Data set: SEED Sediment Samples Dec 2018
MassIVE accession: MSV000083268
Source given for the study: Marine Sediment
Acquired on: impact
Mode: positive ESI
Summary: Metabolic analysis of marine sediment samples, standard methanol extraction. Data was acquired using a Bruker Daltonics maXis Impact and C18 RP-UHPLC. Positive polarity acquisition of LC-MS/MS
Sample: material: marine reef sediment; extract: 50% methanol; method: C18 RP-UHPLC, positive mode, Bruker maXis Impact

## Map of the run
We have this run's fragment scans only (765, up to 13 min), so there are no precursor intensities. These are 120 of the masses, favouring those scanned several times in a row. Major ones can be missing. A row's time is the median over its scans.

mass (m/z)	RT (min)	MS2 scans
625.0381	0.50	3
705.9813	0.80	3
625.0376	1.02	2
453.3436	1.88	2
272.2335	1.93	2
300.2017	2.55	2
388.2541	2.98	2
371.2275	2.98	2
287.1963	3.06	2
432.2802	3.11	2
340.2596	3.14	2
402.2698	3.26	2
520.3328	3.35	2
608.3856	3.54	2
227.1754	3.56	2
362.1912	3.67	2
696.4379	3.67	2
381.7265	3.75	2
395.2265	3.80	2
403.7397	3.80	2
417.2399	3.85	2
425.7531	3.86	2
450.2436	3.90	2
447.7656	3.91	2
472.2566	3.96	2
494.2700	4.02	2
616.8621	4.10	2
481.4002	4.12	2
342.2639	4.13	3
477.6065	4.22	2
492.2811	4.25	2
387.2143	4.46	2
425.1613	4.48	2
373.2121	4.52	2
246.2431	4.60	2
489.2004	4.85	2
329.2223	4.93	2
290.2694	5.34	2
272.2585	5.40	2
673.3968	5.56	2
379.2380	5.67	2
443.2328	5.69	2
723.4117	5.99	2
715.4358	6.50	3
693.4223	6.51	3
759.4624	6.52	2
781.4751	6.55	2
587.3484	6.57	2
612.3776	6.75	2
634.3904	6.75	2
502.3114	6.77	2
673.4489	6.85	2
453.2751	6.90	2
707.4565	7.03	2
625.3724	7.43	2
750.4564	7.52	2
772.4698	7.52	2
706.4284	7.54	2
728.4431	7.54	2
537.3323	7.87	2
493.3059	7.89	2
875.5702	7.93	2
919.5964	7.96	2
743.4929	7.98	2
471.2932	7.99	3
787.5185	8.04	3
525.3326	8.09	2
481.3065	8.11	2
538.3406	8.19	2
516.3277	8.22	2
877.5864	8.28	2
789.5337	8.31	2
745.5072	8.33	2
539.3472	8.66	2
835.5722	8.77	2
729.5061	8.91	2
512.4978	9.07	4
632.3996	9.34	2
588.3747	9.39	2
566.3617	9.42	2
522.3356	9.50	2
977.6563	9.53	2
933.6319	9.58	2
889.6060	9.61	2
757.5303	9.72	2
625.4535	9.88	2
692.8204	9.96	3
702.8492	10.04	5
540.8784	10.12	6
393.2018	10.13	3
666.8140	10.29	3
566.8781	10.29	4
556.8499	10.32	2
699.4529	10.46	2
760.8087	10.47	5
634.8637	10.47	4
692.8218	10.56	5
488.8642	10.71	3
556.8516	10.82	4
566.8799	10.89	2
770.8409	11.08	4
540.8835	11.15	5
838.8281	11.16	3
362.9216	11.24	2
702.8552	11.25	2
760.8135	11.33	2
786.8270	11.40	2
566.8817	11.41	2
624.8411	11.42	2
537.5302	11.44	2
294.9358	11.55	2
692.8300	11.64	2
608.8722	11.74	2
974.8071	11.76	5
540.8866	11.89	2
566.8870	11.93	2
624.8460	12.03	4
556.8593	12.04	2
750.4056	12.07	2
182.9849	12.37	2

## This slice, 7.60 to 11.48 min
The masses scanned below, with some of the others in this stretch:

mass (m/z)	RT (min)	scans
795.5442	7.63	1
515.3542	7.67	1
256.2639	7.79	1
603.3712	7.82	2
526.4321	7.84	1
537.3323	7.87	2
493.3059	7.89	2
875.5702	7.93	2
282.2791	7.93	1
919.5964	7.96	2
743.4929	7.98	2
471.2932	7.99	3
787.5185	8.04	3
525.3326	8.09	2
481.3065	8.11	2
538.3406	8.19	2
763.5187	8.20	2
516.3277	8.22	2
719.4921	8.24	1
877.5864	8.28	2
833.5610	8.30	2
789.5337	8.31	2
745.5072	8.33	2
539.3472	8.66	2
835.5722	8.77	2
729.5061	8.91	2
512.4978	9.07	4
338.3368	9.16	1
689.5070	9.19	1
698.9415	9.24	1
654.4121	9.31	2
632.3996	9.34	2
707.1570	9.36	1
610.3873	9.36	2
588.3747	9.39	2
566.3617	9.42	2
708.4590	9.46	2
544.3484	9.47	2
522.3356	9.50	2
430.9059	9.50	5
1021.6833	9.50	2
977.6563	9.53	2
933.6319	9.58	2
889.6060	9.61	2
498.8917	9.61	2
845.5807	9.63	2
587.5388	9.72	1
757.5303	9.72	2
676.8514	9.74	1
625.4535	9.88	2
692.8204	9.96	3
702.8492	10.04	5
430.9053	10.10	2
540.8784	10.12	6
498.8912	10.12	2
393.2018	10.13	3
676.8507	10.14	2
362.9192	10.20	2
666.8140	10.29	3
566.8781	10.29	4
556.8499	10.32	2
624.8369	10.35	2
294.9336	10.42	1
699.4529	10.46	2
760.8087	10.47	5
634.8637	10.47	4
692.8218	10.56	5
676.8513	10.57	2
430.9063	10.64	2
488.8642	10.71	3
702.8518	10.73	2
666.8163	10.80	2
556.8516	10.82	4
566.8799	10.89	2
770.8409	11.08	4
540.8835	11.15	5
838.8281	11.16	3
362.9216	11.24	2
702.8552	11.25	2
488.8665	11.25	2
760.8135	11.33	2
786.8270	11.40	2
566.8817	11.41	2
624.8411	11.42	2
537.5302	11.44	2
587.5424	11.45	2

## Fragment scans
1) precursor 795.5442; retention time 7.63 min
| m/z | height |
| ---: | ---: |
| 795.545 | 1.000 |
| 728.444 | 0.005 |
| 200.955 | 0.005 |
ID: Ion formula probably C39H80NaO14+. This ion alone may not settle the call.

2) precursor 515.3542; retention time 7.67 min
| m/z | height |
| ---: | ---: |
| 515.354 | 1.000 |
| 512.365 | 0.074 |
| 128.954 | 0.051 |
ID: Ion formula probably C26H52NaO8+. A better scan would help confirm this.

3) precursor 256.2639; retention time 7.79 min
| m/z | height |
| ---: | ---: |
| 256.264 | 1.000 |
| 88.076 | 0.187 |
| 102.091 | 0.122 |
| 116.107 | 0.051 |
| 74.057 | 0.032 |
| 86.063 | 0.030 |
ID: Assigned product ions: 116.107 C6H14NO+, 102.091 C5H12NO+, 88.076 C4H10NO+. [M+H]+ of C16H33NO; a weak lead is Palmitamide, CCCCCCCCCCCCCCCC(N)=O or something close to it.
Ranked candidates for C16H33NO [M+H]+:
  Palmitamide, CCCCCCCCCCCCCCCC(N)=O: 36%
  something else: 64%

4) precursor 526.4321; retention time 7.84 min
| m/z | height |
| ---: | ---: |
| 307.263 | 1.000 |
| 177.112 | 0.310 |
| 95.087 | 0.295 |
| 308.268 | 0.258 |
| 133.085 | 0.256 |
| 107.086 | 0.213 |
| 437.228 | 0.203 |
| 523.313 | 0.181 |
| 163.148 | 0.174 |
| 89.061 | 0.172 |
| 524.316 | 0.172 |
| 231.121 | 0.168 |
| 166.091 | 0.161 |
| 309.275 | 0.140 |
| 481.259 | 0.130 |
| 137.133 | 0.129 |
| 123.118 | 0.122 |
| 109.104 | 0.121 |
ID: Fragments with one fitting formula: 163.148 C12H19+, 107.086 C8H11+.

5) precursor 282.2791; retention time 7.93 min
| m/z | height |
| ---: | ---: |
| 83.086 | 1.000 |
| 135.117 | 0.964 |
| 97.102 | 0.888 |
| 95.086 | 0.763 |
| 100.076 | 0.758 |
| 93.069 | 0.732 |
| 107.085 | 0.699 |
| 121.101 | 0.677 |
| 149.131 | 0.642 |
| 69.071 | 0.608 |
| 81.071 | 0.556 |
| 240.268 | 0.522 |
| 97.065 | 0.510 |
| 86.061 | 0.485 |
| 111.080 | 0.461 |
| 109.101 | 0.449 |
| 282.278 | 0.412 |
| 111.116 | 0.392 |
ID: Losses from the precursor: C2H2O to 240.268. Assigned ions: 135.117 C10H15+, 97.102 C7H13+, 95.086 C7H11+, 83.086 C6H11+. A weak lead: FA 18:1 amide, C18H35NO, [M+H]+.

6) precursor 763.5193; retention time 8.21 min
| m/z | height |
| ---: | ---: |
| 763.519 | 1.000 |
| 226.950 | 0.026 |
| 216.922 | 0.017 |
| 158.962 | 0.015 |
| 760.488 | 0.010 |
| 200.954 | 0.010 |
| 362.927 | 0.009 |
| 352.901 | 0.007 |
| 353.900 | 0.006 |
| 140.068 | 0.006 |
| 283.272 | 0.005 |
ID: Ion formula probably C38H76NaO13+. A better scan would help confirm this.

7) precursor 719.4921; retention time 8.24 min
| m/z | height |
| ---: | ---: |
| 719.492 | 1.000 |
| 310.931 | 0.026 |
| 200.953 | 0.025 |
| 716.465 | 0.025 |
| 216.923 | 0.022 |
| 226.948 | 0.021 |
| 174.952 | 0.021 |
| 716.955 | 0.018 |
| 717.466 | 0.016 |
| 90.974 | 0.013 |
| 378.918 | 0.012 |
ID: Ion formula probably C36H72NaO12+. This ion alone may not settle the call.

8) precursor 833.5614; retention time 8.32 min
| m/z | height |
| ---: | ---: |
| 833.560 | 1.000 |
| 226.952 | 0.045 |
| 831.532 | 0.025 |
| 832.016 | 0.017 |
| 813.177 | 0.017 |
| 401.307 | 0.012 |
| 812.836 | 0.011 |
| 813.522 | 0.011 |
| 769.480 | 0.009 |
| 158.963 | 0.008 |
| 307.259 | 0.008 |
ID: Ion formula probably C42H82NaO14+. This ion alone may not settle the call.

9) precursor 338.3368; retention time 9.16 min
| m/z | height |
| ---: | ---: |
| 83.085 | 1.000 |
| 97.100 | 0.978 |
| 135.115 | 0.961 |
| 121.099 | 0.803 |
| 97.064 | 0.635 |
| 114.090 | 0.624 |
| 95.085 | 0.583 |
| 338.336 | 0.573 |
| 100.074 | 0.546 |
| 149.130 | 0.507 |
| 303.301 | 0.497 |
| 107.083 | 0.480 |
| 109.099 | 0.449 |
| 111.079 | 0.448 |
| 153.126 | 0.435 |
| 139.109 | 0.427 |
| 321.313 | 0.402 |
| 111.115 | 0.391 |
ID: Fragments with one fitting formula: 95.085 C7H11+, 83.085 C6H11+.

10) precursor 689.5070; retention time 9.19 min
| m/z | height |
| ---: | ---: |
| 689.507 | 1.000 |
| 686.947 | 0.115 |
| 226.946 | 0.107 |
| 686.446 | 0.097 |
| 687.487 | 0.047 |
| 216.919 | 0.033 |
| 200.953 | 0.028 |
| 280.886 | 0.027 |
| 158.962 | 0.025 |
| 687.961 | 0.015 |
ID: Likely inorganic or metal-containing ion.

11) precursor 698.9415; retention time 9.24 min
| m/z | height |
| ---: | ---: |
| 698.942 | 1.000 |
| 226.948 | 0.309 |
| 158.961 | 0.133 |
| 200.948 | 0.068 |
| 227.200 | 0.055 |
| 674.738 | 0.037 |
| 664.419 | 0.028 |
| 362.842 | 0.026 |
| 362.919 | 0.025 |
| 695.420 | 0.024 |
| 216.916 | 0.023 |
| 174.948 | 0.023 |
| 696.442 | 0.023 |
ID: Likely inorganic or metal-containing ion.

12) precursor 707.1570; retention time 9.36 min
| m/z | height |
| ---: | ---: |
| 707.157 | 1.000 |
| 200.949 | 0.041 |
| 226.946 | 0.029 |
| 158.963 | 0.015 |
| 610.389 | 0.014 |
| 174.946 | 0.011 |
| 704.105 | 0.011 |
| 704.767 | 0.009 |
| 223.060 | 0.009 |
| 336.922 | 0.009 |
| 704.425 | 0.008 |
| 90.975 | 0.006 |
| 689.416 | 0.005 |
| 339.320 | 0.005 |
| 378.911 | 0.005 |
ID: Formula candidates: C22H40KN2O19S+ 0.32.

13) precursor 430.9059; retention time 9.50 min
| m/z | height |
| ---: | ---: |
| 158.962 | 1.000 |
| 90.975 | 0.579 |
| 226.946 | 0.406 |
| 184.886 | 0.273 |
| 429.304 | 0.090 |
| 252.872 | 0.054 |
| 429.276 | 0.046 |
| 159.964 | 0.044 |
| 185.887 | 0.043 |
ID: Likely inorganic or metal-containing ion.

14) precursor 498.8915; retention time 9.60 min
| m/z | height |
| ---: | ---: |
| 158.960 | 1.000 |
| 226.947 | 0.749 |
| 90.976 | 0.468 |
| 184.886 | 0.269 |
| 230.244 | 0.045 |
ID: Likely inorganic or metal-containing ion.

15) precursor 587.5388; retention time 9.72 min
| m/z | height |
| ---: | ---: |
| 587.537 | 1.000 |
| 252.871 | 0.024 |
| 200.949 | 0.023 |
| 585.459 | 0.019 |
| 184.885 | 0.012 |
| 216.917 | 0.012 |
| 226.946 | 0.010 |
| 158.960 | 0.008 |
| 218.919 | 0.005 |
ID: Likely inorganic or metal-containing ion.

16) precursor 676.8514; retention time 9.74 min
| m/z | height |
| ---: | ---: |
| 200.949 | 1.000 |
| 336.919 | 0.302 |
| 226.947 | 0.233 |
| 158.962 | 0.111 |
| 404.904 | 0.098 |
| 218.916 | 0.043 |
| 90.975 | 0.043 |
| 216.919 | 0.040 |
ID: Likely inorganic or metal-containing ion.

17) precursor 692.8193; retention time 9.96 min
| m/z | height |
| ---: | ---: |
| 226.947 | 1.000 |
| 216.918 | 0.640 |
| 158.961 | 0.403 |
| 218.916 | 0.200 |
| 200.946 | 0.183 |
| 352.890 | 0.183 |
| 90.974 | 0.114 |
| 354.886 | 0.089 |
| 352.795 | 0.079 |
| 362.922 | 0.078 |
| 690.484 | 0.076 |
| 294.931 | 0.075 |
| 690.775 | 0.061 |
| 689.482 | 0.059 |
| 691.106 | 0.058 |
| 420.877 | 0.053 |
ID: Likely inorganic or metal-containing ion.

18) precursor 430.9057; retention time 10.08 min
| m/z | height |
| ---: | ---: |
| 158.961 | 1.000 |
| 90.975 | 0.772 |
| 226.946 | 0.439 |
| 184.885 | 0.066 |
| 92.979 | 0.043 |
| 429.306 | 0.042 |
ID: Likely inorganic or metal-containing ion.

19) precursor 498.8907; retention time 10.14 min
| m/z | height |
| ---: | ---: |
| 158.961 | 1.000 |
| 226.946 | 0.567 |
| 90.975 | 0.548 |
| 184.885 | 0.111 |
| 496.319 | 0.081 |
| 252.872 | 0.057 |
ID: Likely inorganic or metal-containing ion.

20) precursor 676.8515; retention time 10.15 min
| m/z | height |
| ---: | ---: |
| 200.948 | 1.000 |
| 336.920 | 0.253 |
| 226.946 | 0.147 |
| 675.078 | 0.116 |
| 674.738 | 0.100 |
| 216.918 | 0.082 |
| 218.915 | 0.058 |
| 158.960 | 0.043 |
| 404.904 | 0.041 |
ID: Likely inorganic or metal-containing ion.

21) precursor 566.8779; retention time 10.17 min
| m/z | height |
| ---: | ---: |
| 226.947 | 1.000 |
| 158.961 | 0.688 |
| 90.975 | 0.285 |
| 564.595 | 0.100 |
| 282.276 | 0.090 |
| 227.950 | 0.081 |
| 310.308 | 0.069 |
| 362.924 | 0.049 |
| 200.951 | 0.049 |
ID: Likely inorganic or metal-containing ion.

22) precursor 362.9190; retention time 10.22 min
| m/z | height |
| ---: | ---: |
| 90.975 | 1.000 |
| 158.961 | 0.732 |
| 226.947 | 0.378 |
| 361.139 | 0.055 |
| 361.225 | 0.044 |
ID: Likely inorganic or metal-containing ion.

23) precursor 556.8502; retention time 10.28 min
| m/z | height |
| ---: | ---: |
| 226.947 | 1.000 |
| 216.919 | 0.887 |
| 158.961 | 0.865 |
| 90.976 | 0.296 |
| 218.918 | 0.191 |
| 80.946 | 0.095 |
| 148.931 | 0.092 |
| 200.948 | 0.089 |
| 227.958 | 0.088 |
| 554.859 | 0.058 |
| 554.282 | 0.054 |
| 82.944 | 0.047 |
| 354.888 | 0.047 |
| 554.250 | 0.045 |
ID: Likely inorganic or metal-containing ion.

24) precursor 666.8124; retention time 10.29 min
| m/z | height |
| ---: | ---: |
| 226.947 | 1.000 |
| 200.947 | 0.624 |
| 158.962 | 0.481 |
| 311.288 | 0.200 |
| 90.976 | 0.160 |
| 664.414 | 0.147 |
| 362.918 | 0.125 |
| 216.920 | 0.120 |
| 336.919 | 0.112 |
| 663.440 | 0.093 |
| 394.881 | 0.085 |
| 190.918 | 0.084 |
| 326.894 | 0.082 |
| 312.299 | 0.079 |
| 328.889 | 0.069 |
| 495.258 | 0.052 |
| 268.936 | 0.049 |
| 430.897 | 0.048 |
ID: Likely inorganic or metal-containing ion.

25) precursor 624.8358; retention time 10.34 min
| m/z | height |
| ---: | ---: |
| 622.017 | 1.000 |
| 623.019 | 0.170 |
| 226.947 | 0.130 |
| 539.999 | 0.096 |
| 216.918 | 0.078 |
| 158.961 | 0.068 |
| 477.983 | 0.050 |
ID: Likely inorganic or metal-containing ion.

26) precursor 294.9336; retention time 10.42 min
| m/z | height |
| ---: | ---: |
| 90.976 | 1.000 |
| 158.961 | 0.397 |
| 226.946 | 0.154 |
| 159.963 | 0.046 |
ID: Likely inorganic or metal-containing ion.

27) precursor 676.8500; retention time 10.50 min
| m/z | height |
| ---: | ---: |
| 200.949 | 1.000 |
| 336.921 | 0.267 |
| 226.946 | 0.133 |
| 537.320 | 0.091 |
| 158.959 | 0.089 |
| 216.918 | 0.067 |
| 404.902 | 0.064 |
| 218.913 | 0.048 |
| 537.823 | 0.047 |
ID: Likely inorganic or metal-containing ion.

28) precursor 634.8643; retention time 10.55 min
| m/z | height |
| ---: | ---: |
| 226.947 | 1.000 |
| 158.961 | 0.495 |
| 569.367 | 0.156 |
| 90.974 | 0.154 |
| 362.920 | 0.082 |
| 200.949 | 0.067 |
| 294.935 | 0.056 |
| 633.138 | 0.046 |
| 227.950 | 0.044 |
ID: Likely inorganic or metal-containing ion.

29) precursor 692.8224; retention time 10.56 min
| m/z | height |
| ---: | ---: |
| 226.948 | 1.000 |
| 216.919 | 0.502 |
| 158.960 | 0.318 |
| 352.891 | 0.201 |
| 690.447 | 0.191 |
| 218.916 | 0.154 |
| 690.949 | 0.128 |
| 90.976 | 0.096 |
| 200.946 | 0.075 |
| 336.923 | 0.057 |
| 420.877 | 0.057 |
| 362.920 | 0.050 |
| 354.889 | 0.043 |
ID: Likely inorganic or metal-containing ion.

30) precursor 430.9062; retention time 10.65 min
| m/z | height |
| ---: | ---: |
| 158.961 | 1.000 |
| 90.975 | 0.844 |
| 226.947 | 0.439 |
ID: Likely inorganic or metal-containing ion.

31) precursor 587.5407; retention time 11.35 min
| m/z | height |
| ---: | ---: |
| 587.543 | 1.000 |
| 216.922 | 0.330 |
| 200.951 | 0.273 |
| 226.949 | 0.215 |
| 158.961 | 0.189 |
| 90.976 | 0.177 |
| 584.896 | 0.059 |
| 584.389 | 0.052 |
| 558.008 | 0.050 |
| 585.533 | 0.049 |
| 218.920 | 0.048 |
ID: Likely inorganic or metal-containing ion.

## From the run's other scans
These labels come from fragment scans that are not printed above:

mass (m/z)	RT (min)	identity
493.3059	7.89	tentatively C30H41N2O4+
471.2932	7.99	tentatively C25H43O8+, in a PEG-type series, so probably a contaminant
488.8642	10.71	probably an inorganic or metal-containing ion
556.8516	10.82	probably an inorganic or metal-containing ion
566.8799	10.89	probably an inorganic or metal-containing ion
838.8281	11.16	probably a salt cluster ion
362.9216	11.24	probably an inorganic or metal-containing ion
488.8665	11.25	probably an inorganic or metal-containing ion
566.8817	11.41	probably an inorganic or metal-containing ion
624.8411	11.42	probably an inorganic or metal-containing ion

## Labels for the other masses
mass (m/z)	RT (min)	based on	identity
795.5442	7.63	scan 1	tentatively C39H80NaO14+
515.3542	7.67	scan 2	tentatively C26H52NaO8+
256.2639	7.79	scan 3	tentatively Palmitamide or an isomer, C16H33NO [M+H]+, usually a lab contaminant
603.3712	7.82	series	likely a PEG-type polymer or detergent, in a series 44.026 Da apart in neutral mass
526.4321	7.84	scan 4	unknown
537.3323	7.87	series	likely a PEG-type polymer or detergent, in a series 44.026 Da apart in neutral mass
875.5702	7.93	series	likely a PEG-type polymer or detergent, in a series 44.026 Da apart in neutral mass
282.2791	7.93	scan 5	tentatively FA 18:1 amide, C18H35NO [M+H]+, usually a lab contaminant
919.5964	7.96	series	likely a PEG-type polymer or detergent, in a series 44.026 Da apart in neutral mass
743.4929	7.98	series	likely a PEG-type polymer or detergent, in a series 44.026 Da apart in neutral mass
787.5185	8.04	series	likely a PEG-type polymer or detergent, in a series 44.026 Da apart in neutral mass
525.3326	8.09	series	likely a PEG-type polymer or detergent, in a series 44.026 Da apart in neutral mass
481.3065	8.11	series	likely a PEG-type polymer or detergent, in a series 44.026 Da apart in neutral mass
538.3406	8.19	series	likely a PEG-type polymer or detergent, in a series 44.026 Da apart in neutral mass
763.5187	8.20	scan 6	tentatively C38H76NaO13+
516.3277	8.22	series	likely a PEG-type polymer or detergent, in a series 44.026 Da apart in neutral mass
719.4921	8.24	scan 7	tentatively C36H72NaO12+
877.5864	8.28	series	likely a PEG-type polymer or detergent, in a series 44.026 Da apart in neutral mass
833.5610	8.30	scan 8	tentatively C42H82NaO14+, in a PEG-type series, so probably a contaminant
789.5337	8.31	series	likely a PEG-type polymer or detergent, in a series 44.026 Da apart in neutral mass
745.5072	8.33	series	likely a PEG-type polymer or detergent, in a series 44.026 Da apart in neutral mass
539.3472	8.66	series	likely a PEG-type polymer or detergent, in a series 44.026 Da apart in neutral mass
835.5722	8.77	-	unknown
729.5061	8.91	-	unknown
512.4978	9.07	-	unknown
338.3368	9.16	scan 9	unknown
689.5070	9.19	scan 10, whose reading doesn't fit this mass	unknown
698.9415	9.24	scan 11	probably an inorganic or metal-containing ion
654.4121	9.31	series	likely a PEG-type polymer or detergent, in a series 44.026 Da apart in neutral mass
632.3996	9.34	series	likely a PEG-type polymer or detergent, in a series 44.026 Da apart in neutral mass
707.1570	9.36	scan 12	unknown
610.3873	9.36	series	likely a PEG-type polymer or detergent, in a series 44.026 Da apart in neutral mass
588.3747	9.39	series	likely a PEG-type polymer or detergent, in a series 44.026 Da apart in neutral mass
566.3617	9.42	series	likely a PEG-type polymer or detergent, in a series 44.026 Da apart in neutral mass
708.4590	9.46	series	likely a PEG-type polymer or detergent, in a series 44.026 Da apart in neutral mass
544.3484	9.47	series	likely a PEG-type polymer or detergent, in a series 44.026 Da apart in neutral mass
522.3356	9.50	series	likely a PEG-type polymer or detergent, in a series 44.026 Da apart in neutral mass
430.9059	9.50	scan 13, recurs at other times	probably an inorganic or metal-containing ion (perhaps background, or a peak's tail)
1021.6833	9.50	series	likely a PEG-type polymer or detergent, in a series 44.026 Da apart in neutral mass
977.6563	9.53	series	likely a PEG-type polymer or detergent, in a series 44.026 Da apart in neutral mass
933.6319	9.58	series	likely a PEG-type polymer or detergent, in a series 44.026 Da apart in neutral mass
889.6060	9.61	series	likely a PEG-type polymer or detergent, in a series 44.026 Da apart in neutral mass
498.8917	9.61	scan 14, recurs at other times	probably an inorganic or metal-containing ion (perhaps background, or a peak's tail)
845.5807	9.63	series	likely a PEG-type polymer or detergent, in a series 44.026 Da apart in neutral mass
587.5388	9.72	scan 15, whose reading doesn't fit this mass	unknown
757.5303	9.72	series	likely a PEG-type polymer or detergent, in a series 44.026 Da apart in neutral mass
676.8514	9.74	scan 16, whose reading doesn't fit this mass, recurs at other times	unknown (perhaps background, or a peak's tail)
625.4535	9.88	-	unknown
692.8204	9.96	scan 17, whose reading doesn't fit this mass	unknown
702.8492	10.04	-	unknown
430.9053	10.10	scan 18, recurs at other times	probably an inorganic or metal-containing ion (perhaps background, or a peak's tail)
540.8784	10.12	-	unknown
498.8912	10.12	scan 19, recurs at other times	probably an inorganic or metal-containing ion (perhaps background, or a peak's tail)
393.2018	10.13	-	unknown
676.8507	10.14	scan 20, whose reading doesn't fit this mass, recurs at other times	unknown (perhaps background, or a peak's tail)
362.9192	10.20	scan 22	probably an inorganic or metal-containing ion
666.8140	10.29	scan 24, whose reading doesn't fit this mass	unknown
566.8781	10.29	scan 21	probably an inorganic or metal-containing ion
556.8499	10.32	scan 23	probably an inorganic or metal-containing ion
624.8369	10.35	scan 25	probably an inorganic or metal-containing ion
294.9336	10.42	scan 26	probably an inorganic or metal-containing ion
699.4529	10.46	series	likely a PEG-type polymer or detergent, in a series 44.026 Da apart in neutral mass
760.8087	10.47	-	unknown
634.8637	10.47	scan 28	probably an inorganic or metal-containing ion
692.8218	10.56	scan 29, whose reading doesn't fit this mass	unknown
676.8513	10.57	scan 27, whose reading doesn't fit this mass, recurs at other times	unknown (perhaps background, or a peak's tail)
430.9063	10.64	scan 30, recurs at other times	probably an inorganic or metal-containing ion (perhaps background, or a peak's tail)
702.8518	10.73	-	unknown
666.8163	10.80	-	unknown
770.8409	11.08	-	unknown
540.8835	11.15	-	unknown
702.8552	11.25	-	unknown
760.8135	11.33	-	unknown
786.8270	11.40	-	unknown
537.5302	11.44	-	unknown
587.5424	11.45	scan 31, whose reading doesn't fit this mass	unknown